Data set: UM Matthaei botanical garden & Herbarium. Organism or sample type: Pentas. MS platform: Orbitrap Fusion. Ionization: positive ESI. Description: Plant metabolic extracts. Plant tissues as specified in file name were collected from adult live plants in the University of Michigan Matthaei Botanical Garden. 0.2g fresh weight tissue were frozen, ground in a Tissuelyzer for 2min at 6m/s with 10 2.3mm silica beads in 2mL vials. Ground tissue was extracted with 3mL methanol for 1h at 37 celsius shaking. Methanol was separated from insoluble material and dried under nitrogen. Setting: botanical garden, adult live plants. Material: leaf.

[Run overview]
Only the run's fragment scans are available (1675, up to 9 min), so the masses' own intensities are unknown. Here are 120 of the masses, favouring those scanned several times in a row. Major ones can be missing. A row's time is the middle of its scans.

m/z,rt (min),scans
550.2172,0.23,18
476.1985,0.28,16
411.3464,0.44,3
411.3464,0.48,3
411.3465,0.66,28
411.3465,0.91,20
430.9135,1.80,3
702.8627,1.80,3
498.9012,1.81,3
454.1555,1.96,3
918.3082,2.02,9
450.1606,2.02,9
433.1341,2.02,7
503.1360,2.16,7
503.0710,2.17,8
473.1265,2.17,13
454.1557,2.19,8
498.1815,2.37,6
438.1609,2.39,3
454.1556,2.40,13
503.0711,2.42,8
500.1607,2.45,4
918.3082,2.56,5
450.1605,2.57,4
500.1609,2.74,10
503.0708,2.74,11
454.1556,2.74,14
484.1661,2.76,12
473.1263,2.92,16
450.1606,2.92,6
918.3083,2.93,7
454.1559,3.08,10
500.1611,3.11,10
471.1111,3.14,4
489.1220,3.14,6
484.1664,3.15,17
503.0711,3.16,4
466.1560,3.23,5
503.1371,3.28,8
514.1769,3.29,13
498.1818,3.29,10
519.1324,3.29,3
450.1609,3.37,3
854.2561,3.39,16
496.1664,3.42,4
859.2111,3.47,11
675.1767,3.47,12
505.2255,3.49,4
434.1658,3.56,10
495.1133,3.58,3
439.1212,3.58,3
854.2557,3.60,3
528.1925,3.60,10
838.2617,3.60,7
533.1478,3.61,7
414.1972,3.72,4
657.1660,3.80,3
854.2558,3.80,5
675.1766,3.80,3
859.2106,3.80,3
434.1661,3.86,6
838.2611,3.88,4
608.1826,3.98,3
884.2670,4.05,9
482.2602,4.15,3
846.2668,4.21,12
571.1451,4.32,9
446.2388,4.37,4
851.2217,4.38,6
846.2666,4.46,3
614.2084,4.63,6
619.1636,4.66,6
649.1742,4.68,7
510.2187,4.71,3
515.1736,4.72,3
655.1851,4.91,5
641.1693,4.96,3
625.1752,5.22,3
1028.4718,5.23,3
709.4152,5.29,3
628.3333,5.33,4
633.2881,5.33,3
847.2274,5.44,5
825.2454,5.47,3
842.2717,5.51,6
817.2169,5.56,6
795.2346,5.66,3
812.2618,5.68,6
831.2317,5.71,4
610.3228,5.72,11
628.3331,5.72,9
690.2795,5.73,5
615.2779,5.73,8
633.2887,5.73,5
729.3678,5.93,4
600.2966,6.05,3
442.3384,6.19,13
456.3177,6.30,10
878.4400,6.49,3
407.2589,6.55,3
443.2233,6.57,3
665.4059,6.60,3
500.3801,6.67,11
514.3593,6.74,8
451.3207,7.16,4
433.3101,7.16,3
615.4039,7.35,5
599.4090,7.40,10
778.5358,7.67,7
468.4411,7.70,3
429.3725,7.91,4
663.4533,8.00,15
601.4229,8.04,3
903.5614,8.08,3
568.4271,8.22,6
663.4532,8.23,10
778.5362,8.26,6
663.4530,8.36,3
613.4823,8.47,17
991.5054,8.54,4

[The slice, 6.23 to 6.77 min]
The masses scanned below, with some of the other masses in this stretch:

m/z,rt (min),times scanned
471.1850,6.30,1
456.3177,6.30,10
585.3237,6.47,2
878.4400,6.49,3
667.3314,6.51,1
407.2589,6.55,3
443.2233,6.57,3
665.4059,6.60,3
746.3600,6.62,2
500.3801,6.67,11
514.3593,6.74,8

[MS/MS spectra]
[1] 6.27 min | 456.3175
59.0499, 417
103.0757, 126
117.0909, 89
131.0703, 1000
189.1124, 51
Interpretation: C21H46NO9+; most likely C21H42O9 as [M+NH4]+. No structure assigned. (p = 0.99). Class: Organooxygen compounds.
Peaks:
  189.1124 C9H17O4+
  131.0703 C6H11O3+
  117.0909 C6H13O2+
  103.0757 C5H11O2+
  59.0499 C3H7O+
Ranked candidates for C21H42O9 [M+NH4]+:
  0.15 CC(O)COC(C)COC(C)COC(C)COC(C)COC(C)COC(C)C(=O)O (in silico)
  0.05 CC(O)COC(C)COC(C)COC(C)COC(C)COC(C)COCCC(=O)O
  0.80 not listed

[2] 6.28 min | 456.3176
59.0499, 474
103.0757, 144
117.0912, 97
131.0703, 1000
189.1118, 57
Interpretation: C21H46NO9+; most likely C21H42O9 as [M+NH4]+. No structure assigned. (p = 0.99). Class: Organooxygen compounds.
Peaks:
  189.1118 C9H17O4+
  131.0703 C6H11O3+
  117.0912 C6H13O2+
  103.0757 C5H11O2+
  59.0499 C3H7O+
Ranked candidates for C21H42O9 [M+NH4]+:
  0.15 CC(O)COC(C)COC(C)COC(C)COC(C)COC(C)COC(C)C(=O)O (in silico)
  0.05 CC(O)COC(C)COC(C)COC(C)COC(C)COC(C)COCCC(=O)O
  0.80 not listed

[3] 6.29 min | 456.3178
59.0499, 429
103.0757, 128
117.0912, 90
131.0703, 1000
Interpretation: C21H46NO9+; most likely C21H42O9 as [M+NH4]+. No structure assigned. (p = 0.99). Class: Organooxygen compounds.
Peaks:
  131.0703 C6H11O3+
  117.0912 C6H13O2+
  103.0757 C5H11O2+
  59.0499 C3H7O+
Ranked candidates for C21H42O9 [M+NH4]+:
  0.15 CC(O)COC(C)COC(C)COC(C)COC(C)COC(C)COC(C)C(=O)O (in silico)
  0.05 CC(O)COC(C)COC(C)COC(C)COC(C)COC(C)COCCC(=O)O
  0.80 not listed

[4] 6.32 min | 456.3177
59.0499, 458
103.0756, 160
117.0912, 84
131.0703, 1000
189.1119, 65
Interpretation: C21H46NO9+; most likely C21H42O9 as [M+NH4]+. No structure assigned. (p = 0.99). Class: Organooxygen compounds.
Peaks:
  189.1119 C9H17O4+
  131.0703 C6H11O3+
  117.0912 C6H13O2+
  103.0756 C5H11O2+
  59.0499 C3H7O+
Ranked candidates for C21H42O9 [M+NH4]+:
  0.15 CC(O)COC(C)COC(C)COC(C)COC(C)COC(C)COC(C)C(=O)O (in silico)
  0.05 CC(O)COC(C)COC(C)COC(C)COC(C)COC(C)COCCC(=O)O
  0.80 not listed

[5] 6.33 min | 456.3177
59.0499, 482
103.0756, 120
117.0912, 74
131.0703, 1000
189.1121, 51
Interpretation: C21H46NO9+; most likely C21H42O9 as [M+NH4]+. No structure assigned. (p = 0.99). Class: Organooxygen compounds.
Peaks:
  189.1121 C9H17O4+
  131.0703 C6H11O3+
  117.0912 C6H13O2+
  103.0756 C5H11O2+
  59.0499 C3H7O+
Ranked candidates for C21H42O9 [M+NH4]+:
  0.15 CC(O)COC(C)COC(C)COC(C)COC(C)COC(C)COC(C)C(=O)O (in silico)
  0.05 CC(O)COC(C)COC(C)COC(C)COC(C)COC(C)COCCC(=O)O
  0.80 not listed

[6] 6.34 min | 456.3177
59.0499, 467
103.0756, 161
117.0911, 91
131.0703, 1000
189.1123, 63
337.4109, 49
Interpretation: C21H46NO9+; most likely C21H42O9 as [M+NH4]+. No structure assigned. (p = 0.99).
Peaks:
  189.1123 C9H17O4+
  131.0703 C6H11O3+
  117.0911 C6H13O2+
  103.0756 C5H11O2+
  59.0499 C3H7O+
Ranked candidates for C21H42O9 [M+NH4]+:
  0.15 CC(O)COC(C)COC(C)COC(C)COC(C)COC(C)COC(C)C(=O)O (in silico)
  0.05 CC(O)COC(C)COC(C)COC(C)COC(C)COC(C)COCCC(=O)O
  0.80 not listed

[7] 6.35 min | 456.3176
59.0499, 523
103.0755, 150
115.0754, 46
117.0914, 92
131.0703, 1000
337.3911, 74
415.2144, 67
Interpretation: C21H46NO9+; most likely C21H42O9 as [M+NH4]+. No structure assigned. (p = 0.99). Class: Organooxygen compounds.
Peaks:
  131.0703 C6H11O3+
  117.0914 C6H13O2+
  115.0754 C6H11O2+
  103.0755 C5H11O2+
  59.0499 C3H7O+
Ranked candidates for C21H42O9 [M+NH4]+:
  0.15 CC(O)COC(C)COC(C)COC(C)COC(C)COC(C)COC(C)C(=O)O (in silico)
  0.05 CC(O)COC(C)COC(C)COC(C)COC(C)COC(C)COCCC(=O)O
  0.80 not listed

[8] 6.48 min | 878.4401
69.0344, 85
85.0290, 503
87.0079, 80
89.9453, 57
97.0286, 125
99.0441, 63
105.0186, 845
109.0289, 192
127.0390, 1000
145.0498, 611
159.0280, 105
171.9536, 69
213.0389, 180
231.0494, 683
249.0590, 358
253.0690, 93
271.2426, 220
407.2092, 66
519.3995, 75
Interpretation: Ion formula probably C41H68NO19+. (p = 0.68).
Peaks:
  271.2426 C20H31+
  231.0494 C9H11O7+
  213.0389 C9H9O6+
  159.0280 C6H7O5+
  145.0498 C6H9O4+
  127.0390 C6H7O3+
  109.0289 C6H5O2+
  105.0186 C3H5O4+
  99.0441 C5H7O2+
  97.0286 C5H5O2+
  87.0079 C3H3O3+
  85.0290 C4H5O2+
  69.0344 C4H5O+

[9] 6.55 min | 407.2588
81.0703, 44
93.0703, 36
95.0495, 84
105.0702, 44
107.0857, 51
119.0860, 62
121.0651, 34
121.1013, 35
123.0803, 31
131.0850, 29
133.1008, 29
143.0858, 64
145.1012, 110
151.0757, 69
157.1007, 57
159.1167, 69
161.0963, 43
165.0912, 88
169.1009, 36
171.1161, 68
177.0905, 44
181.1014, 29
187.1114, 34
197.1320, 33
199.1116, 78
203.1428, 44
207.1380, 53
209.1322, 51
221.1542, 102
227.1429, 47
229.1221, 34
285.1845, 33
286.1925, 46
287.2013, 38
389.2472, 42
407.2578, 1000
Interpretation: Ion formula probably C27H35O3+. (p = 0.84).
Peaks:
  407.2578 precursor
  389.2472 C27H33O2+
  287.2013 C19H27O2+
  286.1925 C19H26O2+•
  285.1845 C19H25O2+
  229.1221 C15H17O2+
  227.1429 C16H19O+
  221.1542 C14H21O2+
  209.1322 C16H17+
  207.1380 C13H19O2+
  203.1428 C14H19O+
  199.1116 C14H15O+
  197.1320 C15H17+
  187.1114 C13H15O+
  181.1014 C14H13+
  177.0905 C11H13O2+
  171.1161 C13H15+
  169.1009 C13H13+
  165.0912 C10H13O2+
  161.0963 C11H13O+
  159.1167 C12H15+
  157.1007 C12H13+
  151.0757 C9H11O2+
  145.1012 C11H13+
  143.0858 C11H11+
  133.1008 C10H13+
  131.0850 C10H11+
  123.0803 C8H11O+
  121.1013 C9H13+
  121.0651 C8H9O+
  119.0860 C9H11+
  107.0857 C8H11+
  105.0702 C8H9+
  95.0495 C6H7O+
  93.0703 C7H9+
  81.0703 C6H9+

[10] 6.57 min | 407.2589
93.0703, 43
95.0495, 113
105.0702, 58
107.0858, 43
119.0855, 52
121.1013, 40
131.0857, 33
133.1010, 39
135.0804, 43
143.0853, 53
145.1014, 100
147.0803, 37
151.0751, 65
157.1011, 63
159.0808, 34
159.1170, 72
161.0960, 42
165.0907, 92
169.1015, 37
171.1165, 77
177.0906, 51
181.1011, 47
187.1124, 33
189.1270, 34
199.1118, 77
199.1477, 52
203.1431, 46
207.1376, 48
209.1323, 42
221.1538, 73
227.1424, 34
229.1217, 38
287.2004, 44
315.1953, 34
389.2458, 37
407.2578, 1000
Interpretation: Ion formula probably C27H35O3+. (p = 0.84).
Peaks:
  407.2578 precursor
  315.1953 C20H27O3+
  287.2004 C19H27O2+
  229.1217 C15H17O2+
  227.1424 C16H19O+
  221.1538 C14H21O2+
  209.1323 C16H17+
  207.1376 C13H19O2+
  203.1431 C14H19O+
  199.1477 C15H19+
  199.1118 C14H15O+
  189.1270 C13H17O+
  187.1124 C13H15O+
  181.1011 C14H13+
  177.0906 C11H13O2+
  171.1165 C13H15+
  169.1015 C13H13+
  165.0907 C10H13O2+
  161.0960 C11H13O+
  159.1170 C12H15+
  159.0808 C11H11O+
  157.1011 C12H13+
  151.0751 C9H11O2+
  147.0803 C10H11O+
  145.1014 C11H13+
  143.0853 C11H11+
  135.0804 C9H11O+
  133.1010 C10H13+
  131.0857 C10H11+
  121.1013 C9H13+
  119.0855 C9H11+
  107.0858 C8H11+
  105.0702 C8H9+
  95.0495 C6H7O+
  93.0703 C7H9+

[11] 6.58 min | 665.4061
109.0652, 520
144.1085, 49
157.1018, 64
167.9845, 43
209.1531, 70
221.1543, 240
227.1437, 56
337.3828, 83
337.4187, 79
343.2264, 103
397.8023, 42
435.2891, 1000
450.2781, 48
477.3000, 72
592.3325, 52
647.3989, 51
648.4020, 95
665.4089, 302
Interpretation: Fragments with one fitting formula: 157.1018 C12H13+, 109.0652 C7H9O+. Ranked ion formulas (unconfirmed): C41H53N4O4+ 0.10.

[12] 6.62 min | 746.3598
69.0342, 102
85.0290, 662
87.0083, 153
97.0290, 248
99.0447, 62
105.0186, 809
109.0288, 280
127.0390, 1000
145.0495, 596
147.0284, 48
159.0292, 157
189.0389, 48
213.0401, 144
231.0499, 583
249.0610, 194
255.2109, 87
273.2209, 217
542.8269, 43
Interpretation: C35H56NO16+; most likely C35H52O16 as [M+NH4]+. No structure assigned. (p = 0.99).
Peaks:
  273.2209 C19H29O+
  255.2109 C19H27+
  249.0610 C9H13O8+
  231.0499 C9H11O7+
  213.0401 C9H9O6+
  189.0389 C7H9O6+
  159.0292 C6H7O5+
  147.0284 C5H7O5+
  145.0495 C6H9O4+
  127.0390 C6H7O3+
  109.0288 C6H5O2+
  105.0186 C3H5O4+
  99.0447 C5H7O2+
  97.0290 C5H5O2+
  87.0083 C3H3O3+
  85.0290 C4H5O2+
  69.0342 C4H5O+
Ranked candidates for C35H52O16 [M+NH4]+:
  0.44 C=C1CC23CCC4C(C)(C(=O)OC5OC(COC(=O)CC(=O)O)C(O)C(O)C5O)CCCC4(C)C2CCC1(OC1OC(CO)C(O)C(O)C1O)C3
  0.56 not listed

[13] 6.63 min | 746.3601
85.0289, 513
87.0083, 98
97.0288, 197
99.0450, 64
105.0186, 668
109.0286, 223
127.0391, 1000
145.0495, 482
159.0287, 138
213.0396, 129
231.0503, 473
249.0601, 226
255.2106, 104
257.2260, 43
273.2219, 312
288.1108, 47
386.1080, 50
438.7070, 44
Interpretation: C35H56NO16+; most likely C35H52O16 as [M+NH4]+. No structure assigned. (p = 0.99). Class: Prenol lipids.
Peaks:
  386.1080 C16H20NO10+
  273.2219 C19H29O+
  257.2260 C19H29+
  255.2106 C19H27+
  249.0601 C9H13O8+
  231.0503 C9H11O7+
  213.0396 C9H9O6+
  159.0287 C6H7O5+
  145.0495 C6H9O4+
  127.0391 C6H7O3+
  109.0286 C6H5O2+
  105.0186 C3H5O4+
  99.0450 C5H7O2+
  97.0288 C5H5O2+
  87.0083 C3H3O3+
  85.0289 C4H5O2+
Ranked candidates for C35H52O16 [M+NH4]+:
  0.44 C=C1CC23CCC4C(C)(C(=O)OC5OC(COC(=O)CC(=O)O)C(O)C(O)C5O)CCCC4(C)C2CCC1(OC1OC(CO)C(O)C(O)C1O)C3
  0.56 not listed

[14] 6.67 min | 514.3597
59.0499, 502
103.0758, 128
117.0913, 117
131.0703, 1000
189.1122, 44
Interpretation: C24H52NO10+; most likely C24H48O10 as [M+NH4]+. No structure assigned. (p = 0.98).
Peaks:
  189.1122 C9H17O4+
  131.0703 C6H11O3+
  117.0913 C6H13O2+
  103.0758 C5H11O2+
  59.0499 C3H7O+
Ranked candidates for C24H48O10 [M+NH4]+:
  0.16 CC(O)COC(C)COC(C)COC(C)COC(C)COC(C)COC(C)COC(C)C(=O)O (in silico)
  0.08 CC(O)COC(C)COC(C)COC(C)C(=O)OC(C)COC(C)COC(C)COC(C)CO
  0.04 CC(O)COC(C)COC(C)COC(C)COC(C)COC(C)COC(C)COCCC(=O)O
  0.72 not listed

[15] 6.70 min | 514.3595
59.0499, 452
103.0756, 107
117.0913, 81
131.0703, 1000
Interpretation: C24H52NO10+; most likely C24H48O10 as [M+NH4]+. No structure assigned. (p = 0.98).
Peaks:
  131.0703 C6H11O3+
  117.0913 C6H13O2+
  103.0756 C5H11O2+
  59.0499 C3H7O+
Ranked candidates for C24H48O10 [M+NH4]+:
  0.16 CC(O)COC(C)COC(C)COC(C)COC(C)COC(C)COC(C)COC(C)C(=O)O (in silico)
  0.08 CC(O)COC(C)COC(C)COC(C)C(=O)OC(C)COC(C)COC(C)COC(C)CO
  0.04 CC(O)COC(C)COC(C)COC(C)COC(C)COC(C)COC(C)COCCC(=O)O
  0.72 not listed

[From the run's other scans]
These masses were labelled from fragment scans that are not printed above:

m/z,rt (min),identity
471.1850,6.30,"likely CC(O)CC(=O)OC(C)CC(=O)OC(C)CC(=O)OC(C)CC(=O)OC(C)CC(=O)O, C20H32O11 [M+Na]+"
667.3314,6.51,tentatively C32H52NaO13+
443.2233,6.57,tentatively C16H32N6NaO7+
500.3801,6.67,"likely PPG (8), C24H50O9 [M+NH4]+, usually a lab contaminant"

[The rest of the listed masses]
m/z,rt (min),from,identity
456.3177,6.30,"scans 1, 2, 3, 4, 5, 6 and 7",probably C21H42O9 [M+NH4]+
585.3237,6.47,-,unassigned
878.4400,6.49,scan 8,tentatively C41H68NO19+
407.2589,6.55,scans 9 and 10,tentatively C27H35O3+
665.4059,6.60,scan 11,unassigned
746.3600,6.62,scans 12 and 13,probably C35H52O16 [M+NH4]+
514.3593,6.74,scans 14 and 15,probably C24H48O10 [M+NH4]+